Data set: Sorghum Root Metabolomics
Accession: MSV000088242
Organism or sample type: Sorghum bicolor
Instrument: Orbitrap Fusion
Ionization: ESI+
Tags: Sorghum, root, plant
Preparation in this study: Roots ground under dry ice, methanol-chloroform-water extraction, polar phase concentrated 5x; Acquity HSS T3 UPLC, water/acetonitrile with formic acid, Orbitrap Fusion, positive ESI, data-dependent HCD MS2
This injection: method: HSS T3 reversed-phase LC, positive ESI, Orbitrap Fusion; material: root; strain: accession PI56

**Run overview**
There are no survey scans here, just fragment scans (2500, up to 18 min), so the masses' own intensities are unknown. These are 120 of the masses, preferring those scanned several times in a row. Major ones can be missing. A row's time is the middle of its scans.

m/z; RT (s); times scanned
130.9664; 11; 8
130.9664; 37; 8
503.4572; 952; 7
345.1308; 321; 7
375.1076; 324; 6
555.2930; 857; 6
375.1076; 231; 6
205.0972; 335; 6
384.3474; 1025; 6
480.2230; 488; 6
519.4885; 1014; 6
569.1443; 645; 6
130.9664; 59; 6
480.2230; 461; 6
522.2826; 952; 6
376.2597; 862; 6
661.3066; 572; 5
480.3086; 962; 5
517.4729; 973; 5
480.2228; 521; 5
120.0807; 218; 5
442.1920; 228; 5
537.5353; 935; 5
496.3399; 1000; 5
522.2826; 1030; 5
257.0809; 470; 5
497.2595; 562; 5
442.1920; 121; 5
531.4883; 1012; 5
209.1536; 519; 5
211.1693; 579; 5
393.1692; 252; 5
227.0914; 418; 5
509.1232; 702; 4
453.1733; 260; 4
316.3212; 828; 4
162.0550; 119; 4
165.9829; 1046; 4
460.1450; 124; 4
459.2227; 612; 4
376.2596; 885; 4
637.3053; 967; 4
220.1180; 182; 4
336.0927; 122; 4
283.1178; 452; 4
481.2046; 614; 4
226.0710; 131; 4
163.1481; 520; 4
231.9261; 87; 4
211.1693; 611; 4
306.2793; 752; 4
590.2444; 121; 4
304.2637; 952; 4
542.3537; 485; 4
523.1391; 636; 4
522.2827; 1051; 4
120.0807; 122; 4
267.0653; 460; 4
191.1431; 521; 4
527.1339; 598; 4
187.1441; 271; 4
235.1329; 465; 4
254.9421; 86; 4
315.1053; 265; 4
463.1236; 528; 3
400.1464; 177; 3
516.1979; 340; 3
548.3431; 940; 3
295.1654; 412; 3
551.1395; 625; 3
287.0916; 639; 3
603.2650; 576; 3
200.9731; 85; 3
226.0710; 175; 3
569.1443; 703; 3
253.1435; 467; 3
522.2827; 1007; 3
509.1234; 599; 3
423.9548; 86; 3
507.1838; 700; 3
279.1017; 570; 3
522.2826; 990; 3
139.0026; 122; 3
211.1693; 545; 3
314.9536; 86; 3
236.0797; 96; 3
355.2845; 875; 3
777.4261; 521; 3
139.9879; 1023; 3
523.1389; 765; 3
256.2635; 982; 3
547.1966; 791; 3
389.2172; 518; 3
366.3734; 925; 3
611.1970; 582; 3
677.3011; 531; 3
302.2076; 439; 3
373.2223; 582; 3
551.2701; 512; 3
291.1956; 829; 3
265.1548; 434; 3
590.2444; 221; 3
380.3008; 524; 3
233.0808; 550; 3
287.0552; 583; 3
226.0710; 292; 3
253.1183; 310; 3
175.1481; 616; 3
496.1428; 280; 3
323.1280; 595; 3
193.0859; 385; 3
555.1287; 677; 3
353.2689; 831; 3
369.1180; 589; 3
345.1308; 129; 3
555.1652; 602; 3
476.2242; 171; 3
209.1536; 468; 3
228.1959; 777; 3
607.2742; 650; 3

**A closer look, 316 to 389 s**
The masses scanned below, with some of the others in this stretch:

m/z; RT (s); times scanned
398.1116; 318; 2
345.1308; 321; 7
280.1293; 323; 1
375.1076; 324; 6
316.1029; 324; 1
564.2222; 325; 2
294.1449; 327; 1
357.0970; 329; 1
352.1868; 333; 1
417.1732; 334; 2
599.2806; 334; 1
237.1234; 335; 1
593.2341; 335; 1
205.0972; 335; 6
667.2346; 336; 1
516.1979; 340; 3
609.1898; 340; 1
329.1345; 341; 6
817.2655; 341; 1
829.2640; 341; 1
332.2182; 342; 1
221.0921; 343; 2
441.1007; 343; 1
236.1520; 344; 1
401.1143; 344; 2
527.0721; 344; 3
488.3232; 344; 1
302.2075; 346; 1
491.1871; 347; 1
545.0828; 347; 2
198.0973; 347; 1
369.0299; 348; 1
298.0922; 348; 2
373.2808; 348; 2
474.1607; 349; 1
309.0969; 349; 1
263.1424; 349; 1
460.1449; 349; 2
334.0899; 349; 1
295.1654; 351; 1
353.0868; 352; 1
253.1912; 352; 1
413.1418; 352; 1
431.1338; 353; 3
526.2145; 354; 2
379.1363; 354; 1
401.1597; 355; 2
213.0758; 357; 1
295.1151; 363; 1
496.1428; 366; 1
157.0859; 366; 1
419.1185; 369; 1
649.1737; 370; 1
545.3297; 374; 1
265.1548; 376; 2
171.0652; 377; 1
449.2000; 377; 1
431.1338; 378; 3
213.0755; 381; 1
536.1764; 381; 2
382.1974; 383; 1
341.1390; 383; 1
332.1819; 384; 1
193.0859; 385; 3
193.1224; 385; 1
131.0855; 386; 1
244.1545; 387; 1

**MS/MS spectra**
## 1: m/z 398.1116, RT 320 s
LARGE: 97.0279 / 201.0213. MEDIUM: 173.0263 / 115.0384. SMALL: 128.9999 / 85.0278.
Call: Tentative composition C14H24NO10S+. Estimated probability 0.53.

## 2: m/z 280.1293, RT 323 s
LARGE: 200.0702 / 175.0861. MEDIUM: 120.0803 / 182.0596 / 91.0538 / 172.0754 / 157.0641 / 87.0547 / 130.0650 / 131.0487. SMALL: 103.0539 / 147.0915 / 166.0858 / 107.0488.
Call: [M+H]+ of C13H17N3O4. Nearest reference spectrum asparaginyl-phenylalanine, O=C(NC(Cc1ccccc1)C(=O)O)C(N)CC(N)=O; the fit is partial, so an isomer is as likely.

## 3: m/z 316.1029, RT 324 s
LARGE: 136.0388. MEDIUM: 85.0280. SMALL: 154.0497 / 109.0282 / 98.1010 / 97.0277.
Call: Composition C13H18NO8+; not identified further. Estimated probability 1.00.

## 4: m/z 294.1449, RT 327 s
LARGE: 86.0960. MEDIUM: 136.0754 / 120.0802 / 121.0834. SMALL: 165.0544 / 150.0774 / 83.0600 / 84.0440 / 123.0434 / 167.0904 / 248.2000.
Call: Fragments: 136.0754 C8H10NO+, 86.0960 C5H12N+. Composition C14H20N3O4+; not identified further. Estimated probability 0.99. Likely class: Carboxylic acids and derivatives.

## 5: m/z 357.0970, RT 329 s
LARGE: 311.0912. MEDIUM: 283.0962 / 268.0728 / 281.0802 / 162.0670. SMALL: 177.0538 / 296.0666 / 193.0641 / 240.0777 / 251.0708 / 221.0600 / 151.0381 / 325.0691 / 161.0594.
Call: Fragment formulas: 311.0912 C18H15O5+, 283.0962 C17H15O4+, 281.0802 C17H13O4+, 221.0600 C15H9O2+, 193.0641 C14H9O+, 177.0538 C10H9O3+. Composition C19H17O7+; not identified further. Estimated probability 1.00.

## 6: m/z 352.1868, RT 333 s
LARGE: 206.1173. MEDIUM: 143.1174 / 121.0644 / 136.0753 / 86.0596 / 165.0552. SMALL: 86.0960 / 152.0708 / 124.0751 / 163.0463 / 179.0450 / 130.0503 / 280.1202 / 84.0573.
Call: Likely formula C17H25N3O5 ([M+H]+, ion C17H26N3O5+). Estimated probability 0.93.
Structure candidates for C17H25N3O5 [M+H]+, most likely first:
  0.22 NC(CCC(=O)NCCCC(=O)NCCc1ccc(O)cc1)C(=O)O (in silico)
  0.78 not listed

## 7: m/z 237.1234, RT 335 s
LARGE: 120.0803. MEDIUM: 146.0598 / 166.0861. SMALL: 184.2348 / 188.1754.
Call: Fragment formulas: 166.0861 C9H12NO2+, 146.0598 C9H8NO+, 120.0803 C8H10N+. Likely formula C12H16N2O3 ([M+H]+, ion C12H17N2O3+). Estimated probability 0.97.
Structure candidates for C12H16N2O3 [M+H]+, most likely first:
  0.14 2-(ethylcarbamoylamino)-3-phenylpropanoic acid, CCNC(=O)NC(Cc1ccccc1)C(=O)O
  0.11 Ala-phe, CC(N)C(=O)NC(Cc1ccccc1)C(=O)O
  0.05 beta-Ala-Phe, NCCC(=O)NC(Cc1ccccc1)C(=O)O
  0.70 not listed

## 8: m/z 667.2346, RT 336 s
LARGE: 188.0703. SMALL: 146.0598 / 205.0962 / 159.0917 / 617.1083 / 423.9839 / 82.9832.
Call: Ranked ion formulas (unconfirmed): C38H34F3N4O2S+, score 0.12.

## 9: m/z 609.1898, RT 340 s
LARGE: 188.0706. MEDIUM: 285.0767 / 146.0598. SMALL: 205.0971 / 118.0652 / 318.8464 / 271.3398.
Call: Ranked ion formulas (unconfirmed): C22H33N4O16+, score 0.10.

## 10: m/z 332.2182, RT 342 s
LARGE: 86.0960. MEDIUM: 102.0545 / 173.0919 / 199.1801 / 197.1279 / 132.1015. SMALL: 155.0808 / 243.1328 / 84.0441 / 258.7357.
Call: Likely formula C15H29N3O5 ([M+H]+, ion C15H30N3O5+). Estimated probability 0.95.

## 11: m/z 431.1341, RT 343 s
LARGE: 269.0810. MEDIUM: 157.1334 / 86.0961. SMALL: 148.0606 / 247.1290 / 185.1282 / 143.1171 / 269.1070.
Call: Losses from the precursor: C6H10O5 to 269.0810. Low-mass fragments fit 157.1334 C8H17N2O+, 86.0961 C5H12N+.

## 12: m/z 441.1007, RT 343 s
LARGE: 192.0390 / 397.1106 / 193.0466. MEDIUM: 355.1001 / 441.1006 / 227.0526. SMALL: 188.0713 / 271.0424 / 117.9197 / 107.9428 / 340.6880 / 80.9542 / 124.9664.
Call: Likely formula C17H22O12 ([M+Na]+, ion C17H22NaO12+). Estimated probability 0.98.
Structure candidates for C17H22O12 [M+Na]+, most likely first:
  0.13 COc1cc(O)cc(OC)c1OC1OC(COC(=O)CC(=O)O)C(O)C(O)C1O (in silico)
  0.11 COc1cc(OC2OC(COC(=O)CC(=O)O)C(O)C(O)C2O)cc(OC)c1O (in silico)
  0.76 not listed

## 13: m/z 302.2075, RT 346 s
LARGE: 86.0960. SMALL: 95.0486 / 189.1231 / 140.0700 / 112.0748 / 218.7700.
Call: Tentative composition C14H28N3O4+. Estimated probability 0.67.
Structure candidates for C14H27N3O4 [M+H]+, most likely first:
  0.17 CC(C)CC(N)C(=O)NCC(=O)NC(CC(C)C)C(=O)O
  0.06 Ile-Gly-Ile, CCC(C)C(N)C(=O)NCC(=O)NC(C(=O)O)C(C)CC
  0.77 not listed

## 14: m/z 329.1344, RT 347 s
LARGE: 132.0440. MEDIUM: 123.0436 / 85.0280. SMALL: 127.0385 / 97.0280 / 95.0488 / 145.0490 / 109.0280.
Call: Likely formula C14H17NO7 ([M+NH4]+, ion C14H21N2O7+). Estimated probability 1.00.
Structure candidates for C14H17NO7 [M+NH4]+, most likely first:
  0.57 Dhurrin, N#CC(OC1OC(CO)C(O)C(O)C1O)c1ccc(O)cc1
  0.43 not listed

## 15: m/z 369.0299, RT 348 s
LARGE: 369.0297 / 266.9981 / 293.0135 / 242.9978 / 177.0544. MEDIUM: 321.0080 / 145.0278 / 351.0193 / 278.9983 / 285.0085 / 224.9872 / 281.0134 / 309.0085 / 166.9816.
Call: Precursor ion composition C11H13O14+; no structure assigned.

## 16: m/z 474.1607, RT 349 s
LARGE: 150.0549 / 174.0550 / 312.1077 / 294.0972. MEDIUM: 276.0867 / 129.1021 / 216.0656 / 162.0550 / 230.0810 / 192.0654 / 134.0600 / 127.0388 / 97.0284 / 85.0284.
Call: Peaks explained: 174.0550 C10H8NO2+, 150.0549 C8H8NO2+. Likely formula C20H27NO12 ([M+H]+, ion C20H28NO12+). Estimated probability 0.92.

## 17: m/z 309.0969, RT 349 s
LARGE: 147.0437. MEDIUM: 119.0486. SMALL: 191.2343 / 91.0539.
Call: Fragment formulas: 147.0437 C9H7O2+, 119.0486 C8H7O+. Composition C15H17O7+; not identified further. Estimated probability 1.00. Likely class: Cinnamic acids and derivatives.

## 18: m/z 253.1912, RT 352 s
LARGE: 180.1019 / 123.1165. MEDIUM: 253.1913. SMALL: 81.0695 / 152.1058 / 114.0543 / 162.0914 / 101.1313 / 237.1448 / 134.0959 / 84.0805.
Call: Assigned ions: 180.1019 C10H14NO2+, 123.1165 C9H15+, 81.0695 C6H9+. Likely formula C14H24N2O2 ([M+H]+, ion C14H25N2O2+). Estimated probability 0.93.
Structure candidates for C14H24N2O2 [M+H]+, most likely first:
  0.34 CC1CC(=O)N(C2CC(C)(C)NC(C)(C)C2)C1=O
  0.15 1-(2,2,6,6-tetramethylpiperidin-4-yl)piperidine-2,6-dione, CC1(C)CC(N2C(=O)CCCC2=O)CC(C)(C)N1
  0.51 not listed

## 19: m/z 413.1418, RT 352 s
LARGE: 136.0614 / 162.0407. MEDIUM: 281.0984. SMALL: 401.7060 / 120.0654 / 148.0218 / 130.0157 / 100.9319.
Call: Losses from the precursor: C5H8O4 to 281.0984. [M+H]+ of C15H20N6O8, probably N6-Threonylcarbamoyladenosine, CC(O)C(NC(=O)Nc1ncnc2c1ncn2C1OC(CO)C(O)C1O)C(=O)O. Estimated probability 0.75.
Structure candidates for C15H20N6O8 [M+H]+, most likely first:
  0.75 N6-Threonylcarbamoyladenosine, CC(O)C(NC(=O)Nc1ncnc2c1ncn2C1OC(CO)C(O)C1O)C(=O)O
  0.25 not listed

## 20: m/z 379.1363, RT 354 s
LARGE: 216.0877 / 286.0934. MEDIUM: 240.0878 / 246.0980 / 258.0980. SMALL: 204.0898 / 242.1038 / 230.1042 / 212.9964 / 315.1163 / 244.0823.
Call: Likely formula C15H18N6O6 ([M+H]+, ion C15H19N6O6+). Estimated probability 0.91.
Structure candidates for C15H18N6O6 [M+H]+, most likely first:
  0.22 COC(=O)NC(C(=O)O)C(O)Cc1c(C)nc2n(C)c3nc[nH]c3c(=O)n12 (in silico)
  0.78 not listed

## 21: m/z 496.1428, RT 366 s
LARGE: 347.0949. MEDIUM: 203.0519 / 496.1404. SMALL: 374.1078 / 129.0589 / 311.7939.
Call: Fragment formulas: 374.1078 C15H20NO10+, 203.0519 C6H12NaO6+. Tentative composition C20H27NNaO12+.

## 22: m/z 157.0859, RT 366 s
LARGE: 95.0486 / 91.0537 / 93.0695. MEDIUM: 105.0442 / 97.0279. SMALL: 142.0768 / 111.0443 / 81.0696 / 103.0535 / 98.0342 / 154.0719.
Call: Composition C8H13O3+; not identified further. Estimated probability 1.00.

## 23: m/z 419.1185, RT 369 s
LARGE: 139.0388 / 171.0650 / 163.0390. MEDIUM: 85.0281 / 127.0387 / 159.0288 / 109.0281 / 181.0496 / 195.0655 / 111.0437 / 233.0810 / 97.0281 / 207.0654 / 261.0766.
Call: Peaks explained: 171.0650 C8H11O4+, 163.0390 C9H7O3+, 139.0388 C7H7O3+. Likely formula C17H22O12 ([M+H]+, ion C17H23O12+). Estimated probability 1.00. Likely class: Organooxygen compounds.
Structure candidates for C17H22O12 [M+H]+, most likely first:
  0.15 COc1cc(OC2OC(COC(=O)CC(=O)O)C(O)C(O)C2O)cc(OC)c1O (in silico)
  0.85 not listed

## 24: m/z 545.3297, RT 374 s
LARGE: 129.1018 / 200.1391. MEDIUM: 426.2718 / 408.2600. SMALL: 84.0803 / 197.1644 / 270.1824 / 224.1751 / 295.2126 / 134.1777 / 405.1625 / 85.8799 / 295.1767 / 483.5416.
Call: Likely formula C24H44N6O8 ([M+H]+, ion C24H45N6O8+). Estimated probability 0.95. Likely class: Carboxylic acids and derivatives.

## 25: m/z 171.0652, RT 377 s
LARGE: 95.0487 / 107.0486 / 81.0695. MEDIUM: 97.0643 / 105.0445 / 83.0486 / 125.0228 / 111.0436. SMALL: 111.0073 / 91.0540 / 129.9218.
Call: Likely formula C8H10O4 ([M+H]+, ion C8H11O4+). Estimated probability 0.93.
Structure candidates for C8H10O4 [M+H]+, most likely first:
  0.07 1,6-dihydroxy-5-methylcyclohexa-2,4-dienecarboxylic acid, CC1=CC=CC(O)(C(=O)O)C1O
  0.04 5,6-dihydroxy-3a,4,5,6-tetrahydro-3H-2-benzofuran-1-one, O=C1OCC2CC(O)C(O)C=C12
  0.03 5-hydroxy-4,10-dioxatricyclo[5.2.1.02,6]decan-3-one, O=C1OC(O)C2C3CCC(O3)C12
  0.86 not listed

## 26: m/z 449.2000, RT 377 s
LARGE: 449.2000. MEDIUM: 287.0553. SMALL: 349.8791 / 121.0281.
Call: Tentative composition C18H34NaO11+. Another ion of the same compound would help confirm this.

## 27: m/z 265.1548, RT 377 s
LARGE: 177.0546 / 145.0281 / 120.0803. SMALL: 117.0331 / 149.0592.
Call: Fragment formulas: 177.0546 C10H9O3+, 145.0281 C9H5O2+, 120.0803 C8H10N+, 117.0331 C8H5O+. C14H20N2O3, seen as [M+H]+; assigned to Feruloylputrescine, COc1cc(C=CC(=O)NCCCCN)ccc1O. Estimated probability 0.99. Likely class: Cinnamic acids and derivatives.
Structure candidates for C14H20N2O3 [M+H]+, most likely first:
  0.99 Feruloylputrescine, COc1cc(C=CC(=O)NCCCCN)ccc1O
  0.01 not listed

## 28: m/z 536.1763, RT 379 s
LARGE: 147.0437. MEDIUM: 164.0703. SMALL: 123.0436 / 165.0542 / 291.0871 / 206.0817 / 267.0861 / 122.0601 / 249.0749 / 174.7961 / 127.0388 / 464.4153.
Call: Peaks explained: 267.0861 C13H15O6+, 165.0542 C9H9O3+, 164.0703 C9H10NO2+, 147.0437 C9H7O2+, 123.0436 C7H7O2+, 122.0601 C7H8NO+. Composition C25H30NO12+; not identified further. Estimated probability 0.99.

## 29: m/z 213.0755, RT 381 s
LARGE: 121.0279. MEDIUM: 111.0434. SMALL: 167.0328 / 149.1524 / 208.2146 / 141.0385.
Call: Likely formula C10H12O5 ([M+H]+, ion C10H13O5+). Estimated probability 0.96.
Structure candidates for C10H12O5 [M+H]+, most likely first:
  0.10 2,3-dihydroxypropyl 2-hydroxybenzoate, O=C(OCC(O)CO)c1ccccc1O
  0.04 2,3-dihydroxypropyl 4-hydroxybenzoate, O=C(OCC(O)CO)c1ccc(O)cc1
  0.86 not listed

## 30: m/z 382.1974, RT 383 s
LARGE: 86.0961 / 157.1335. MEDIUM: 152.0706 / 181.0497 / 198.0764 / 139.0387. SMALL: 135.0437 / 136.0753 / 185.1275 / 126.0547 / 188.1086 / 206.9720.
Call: Likely formula C18H27N3O6 ([M+H]+, ion C18H28N3O6+). Estimated probability 1.00.

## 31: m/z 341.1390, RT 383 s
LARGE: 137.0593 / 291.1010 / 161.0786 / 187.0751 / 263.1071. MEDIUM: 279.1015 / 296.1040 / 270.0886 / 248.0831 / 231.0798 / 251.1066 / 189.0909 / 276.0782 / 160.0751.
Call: Peaks explained: 291.1010 C19H15O3+, 279.1015 C18H15O3+, 251.1066 C17H15O2+, 231.0798 C17H11O+, 187.0751 C12H11O2+, 137.0593 C8H9O2+. [M+H-H2O]+ of C20H22O6; a weak lead is pinoresinol, COc1cc(C2OCC3C(c4ccc(O)c(OC)c4)OCC23)ccc1O or something close to it. Estimated probability 0.67.
Structure candidates for C20H22O6 [M+H-H2O]+, most likely first:
  0.35 pinoresinol, COc1cc(C2OCC3C(c4ccc(O)c(OC)c4)OCC23)ccc1O
  0.08 COc1cc(C2c3cc(O)c(OC)cc3CC3C(O)OCC23)ccc1O
  0.07 COc1cc(C2c3cc(O)c(OC)cc3C(O)C3COCC23)ccc1O
  0.50 not listed

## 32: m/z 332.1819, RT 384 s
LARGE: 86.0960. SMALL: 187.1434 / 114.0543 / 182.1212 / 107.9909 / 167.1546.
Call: Tentative composition C14H26N3O6+. This scan alone may not settle the call. Estimated probability 0.86.

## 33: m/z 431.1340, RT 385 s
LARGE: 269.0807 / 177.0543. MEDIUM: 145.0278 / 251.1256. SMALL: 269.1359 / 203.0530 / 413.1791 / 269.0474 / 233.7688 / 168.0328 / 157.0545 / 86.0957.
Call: Likely formula C22H22O9 ([M+H]+, ion C22H23O9+). Estimated probability 0.94.

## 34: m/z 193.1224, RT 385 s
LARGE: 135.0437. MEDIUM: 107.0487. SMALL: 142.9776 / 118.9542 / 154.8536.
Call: Assigned product ions: 135.0437 C8H7O2+, 107.0487 C7H7O+. Composition C12H17O2+; not identified further. Estimated probability 1.00.
Structure candidates for C12H16O2 [M+H]+, most likely first:
  0.14 Benzyl isovalerate, CC(C)CC(=O)OCc1ccccc1
  0.86 not listed

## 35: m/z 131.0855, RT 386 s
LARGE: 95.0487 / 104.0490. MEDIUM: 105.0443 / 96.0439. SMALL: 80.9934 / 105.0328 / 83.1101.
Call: Composition C10H11+; not identified further. Possibly formed in the source. Some main peaks are unassigned, so the spectrum may be mixed.

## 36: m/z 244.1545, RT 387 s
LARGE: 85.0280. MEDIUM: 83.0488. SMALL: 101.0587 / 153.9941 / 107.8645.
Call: Fragments: 101.0587 C5H9O2+, 85.0280 C4H5O2+, 83.0488 C5H7O+. Composition C12H22NO4+; not identified further. Estimated probability 1.00.

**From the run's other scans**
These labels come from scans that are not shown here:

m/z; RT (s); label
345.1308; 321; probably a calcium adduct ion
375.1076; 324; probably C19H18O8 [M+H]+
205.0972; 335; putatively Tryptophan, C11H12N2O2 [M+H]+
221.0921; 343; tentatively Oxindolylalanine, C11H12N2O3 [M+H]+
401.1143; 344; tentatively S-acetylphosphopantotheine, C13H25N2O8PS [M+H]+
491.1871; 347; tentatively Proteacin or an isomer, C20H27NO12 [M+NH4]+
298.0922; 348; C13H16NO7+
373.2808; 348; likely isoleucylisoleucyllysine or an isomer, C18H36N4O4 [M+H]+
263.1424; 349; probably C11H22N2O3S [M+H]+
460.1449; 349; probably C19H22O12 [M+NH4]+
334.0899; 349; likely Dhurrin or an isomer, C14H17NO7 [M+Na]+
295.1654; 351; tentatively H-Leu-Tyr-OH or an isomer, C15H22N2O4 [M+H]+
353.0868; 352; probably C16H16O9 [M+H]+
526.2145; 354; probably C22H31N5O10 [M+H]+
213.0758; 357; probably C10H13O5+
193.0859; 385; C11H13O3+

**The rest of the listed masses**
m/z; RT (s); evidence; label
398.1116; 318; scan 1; tentatively C14H24NO10S+
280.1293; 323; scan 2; tentatively asparaginyl-phenylalanine or an isomer, C13H17N3O4 [M+H]+
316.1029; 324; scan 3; C13H18NO8+
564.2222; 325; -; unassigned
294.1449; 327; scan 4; C14H20N3O4+
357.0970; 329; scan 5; C19H17O7+
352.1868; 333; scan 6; probably C17H25N3O5 [M+H]+
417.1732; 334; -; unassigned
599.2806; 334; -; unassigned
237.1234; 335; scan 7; probably C12H16N2O3 [M+H]+
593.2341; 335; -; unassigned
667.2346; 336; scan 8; unassigned
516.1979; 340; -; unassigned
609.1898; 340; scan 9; unassigned
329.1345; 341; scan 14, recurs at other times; probably C14H17NO7 [M+NH4]+ (perhaps background, or a peak's tail)
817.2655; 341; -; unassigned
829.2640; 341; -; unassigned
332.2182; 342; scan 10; probably C15H29N3O5 [M+H]+
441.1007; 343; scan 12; probably C17H22O12 [M+Na]+
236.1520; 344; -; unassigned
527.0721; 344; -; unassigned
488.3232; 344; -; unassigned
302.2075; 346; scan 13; tentatively C14H28N3O4+
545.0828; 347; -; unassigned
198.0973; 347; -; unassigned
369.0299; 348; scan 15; C11H13O14+
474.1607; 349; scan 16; probably C20H27NO12 [M+H]+
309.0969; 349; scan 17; C15H17O7+
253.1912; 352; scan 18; probably C14H24N2O2 [M+H]+
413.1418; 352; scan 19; likely N6-Threonylcarbamoyladenosine, C15H20N6O8 [M+H]+
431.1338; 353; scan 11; unassigned
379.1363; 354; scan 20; probably C15H18N6O6 [M+H]+
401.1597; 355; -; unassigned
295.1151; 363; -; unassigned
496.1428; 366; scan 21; tentatively C20H27NNaO12+
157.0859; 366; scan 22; C8H13O3+
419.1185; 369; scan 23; probably C17H22O12 [M+H]+
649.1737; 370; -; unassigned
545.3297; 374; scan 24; probably C24H44N6O8 [M+H]+
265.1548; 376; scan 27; Feruloylputrescine, C14H20N2O3 [M+H]+
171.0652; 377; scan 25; probably C8H10O4 [M+H]+
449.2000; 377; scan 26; tentatively C18H34NaO11+
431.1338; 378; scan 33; probably C22H22O9 [M+H]+
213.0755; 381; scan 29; probably C10H12O5 [M+H]+
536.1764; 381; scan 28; C25H30NO12+
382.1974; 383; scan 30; probably C18H27N3O6 [M+H]+
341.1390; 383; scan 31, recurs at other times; tentatively pinoresinol or an isomer, C20H22O6 [M+H-H2O]+ (perhaps background, or a peak's tail)
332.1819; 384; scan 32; tentatively C14H26N3O6+
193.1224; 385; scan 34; C12H17O2+
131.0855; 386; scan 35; probably C10H11+ (the spectrum may be mixed)
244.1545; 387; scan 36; C12H22NO4+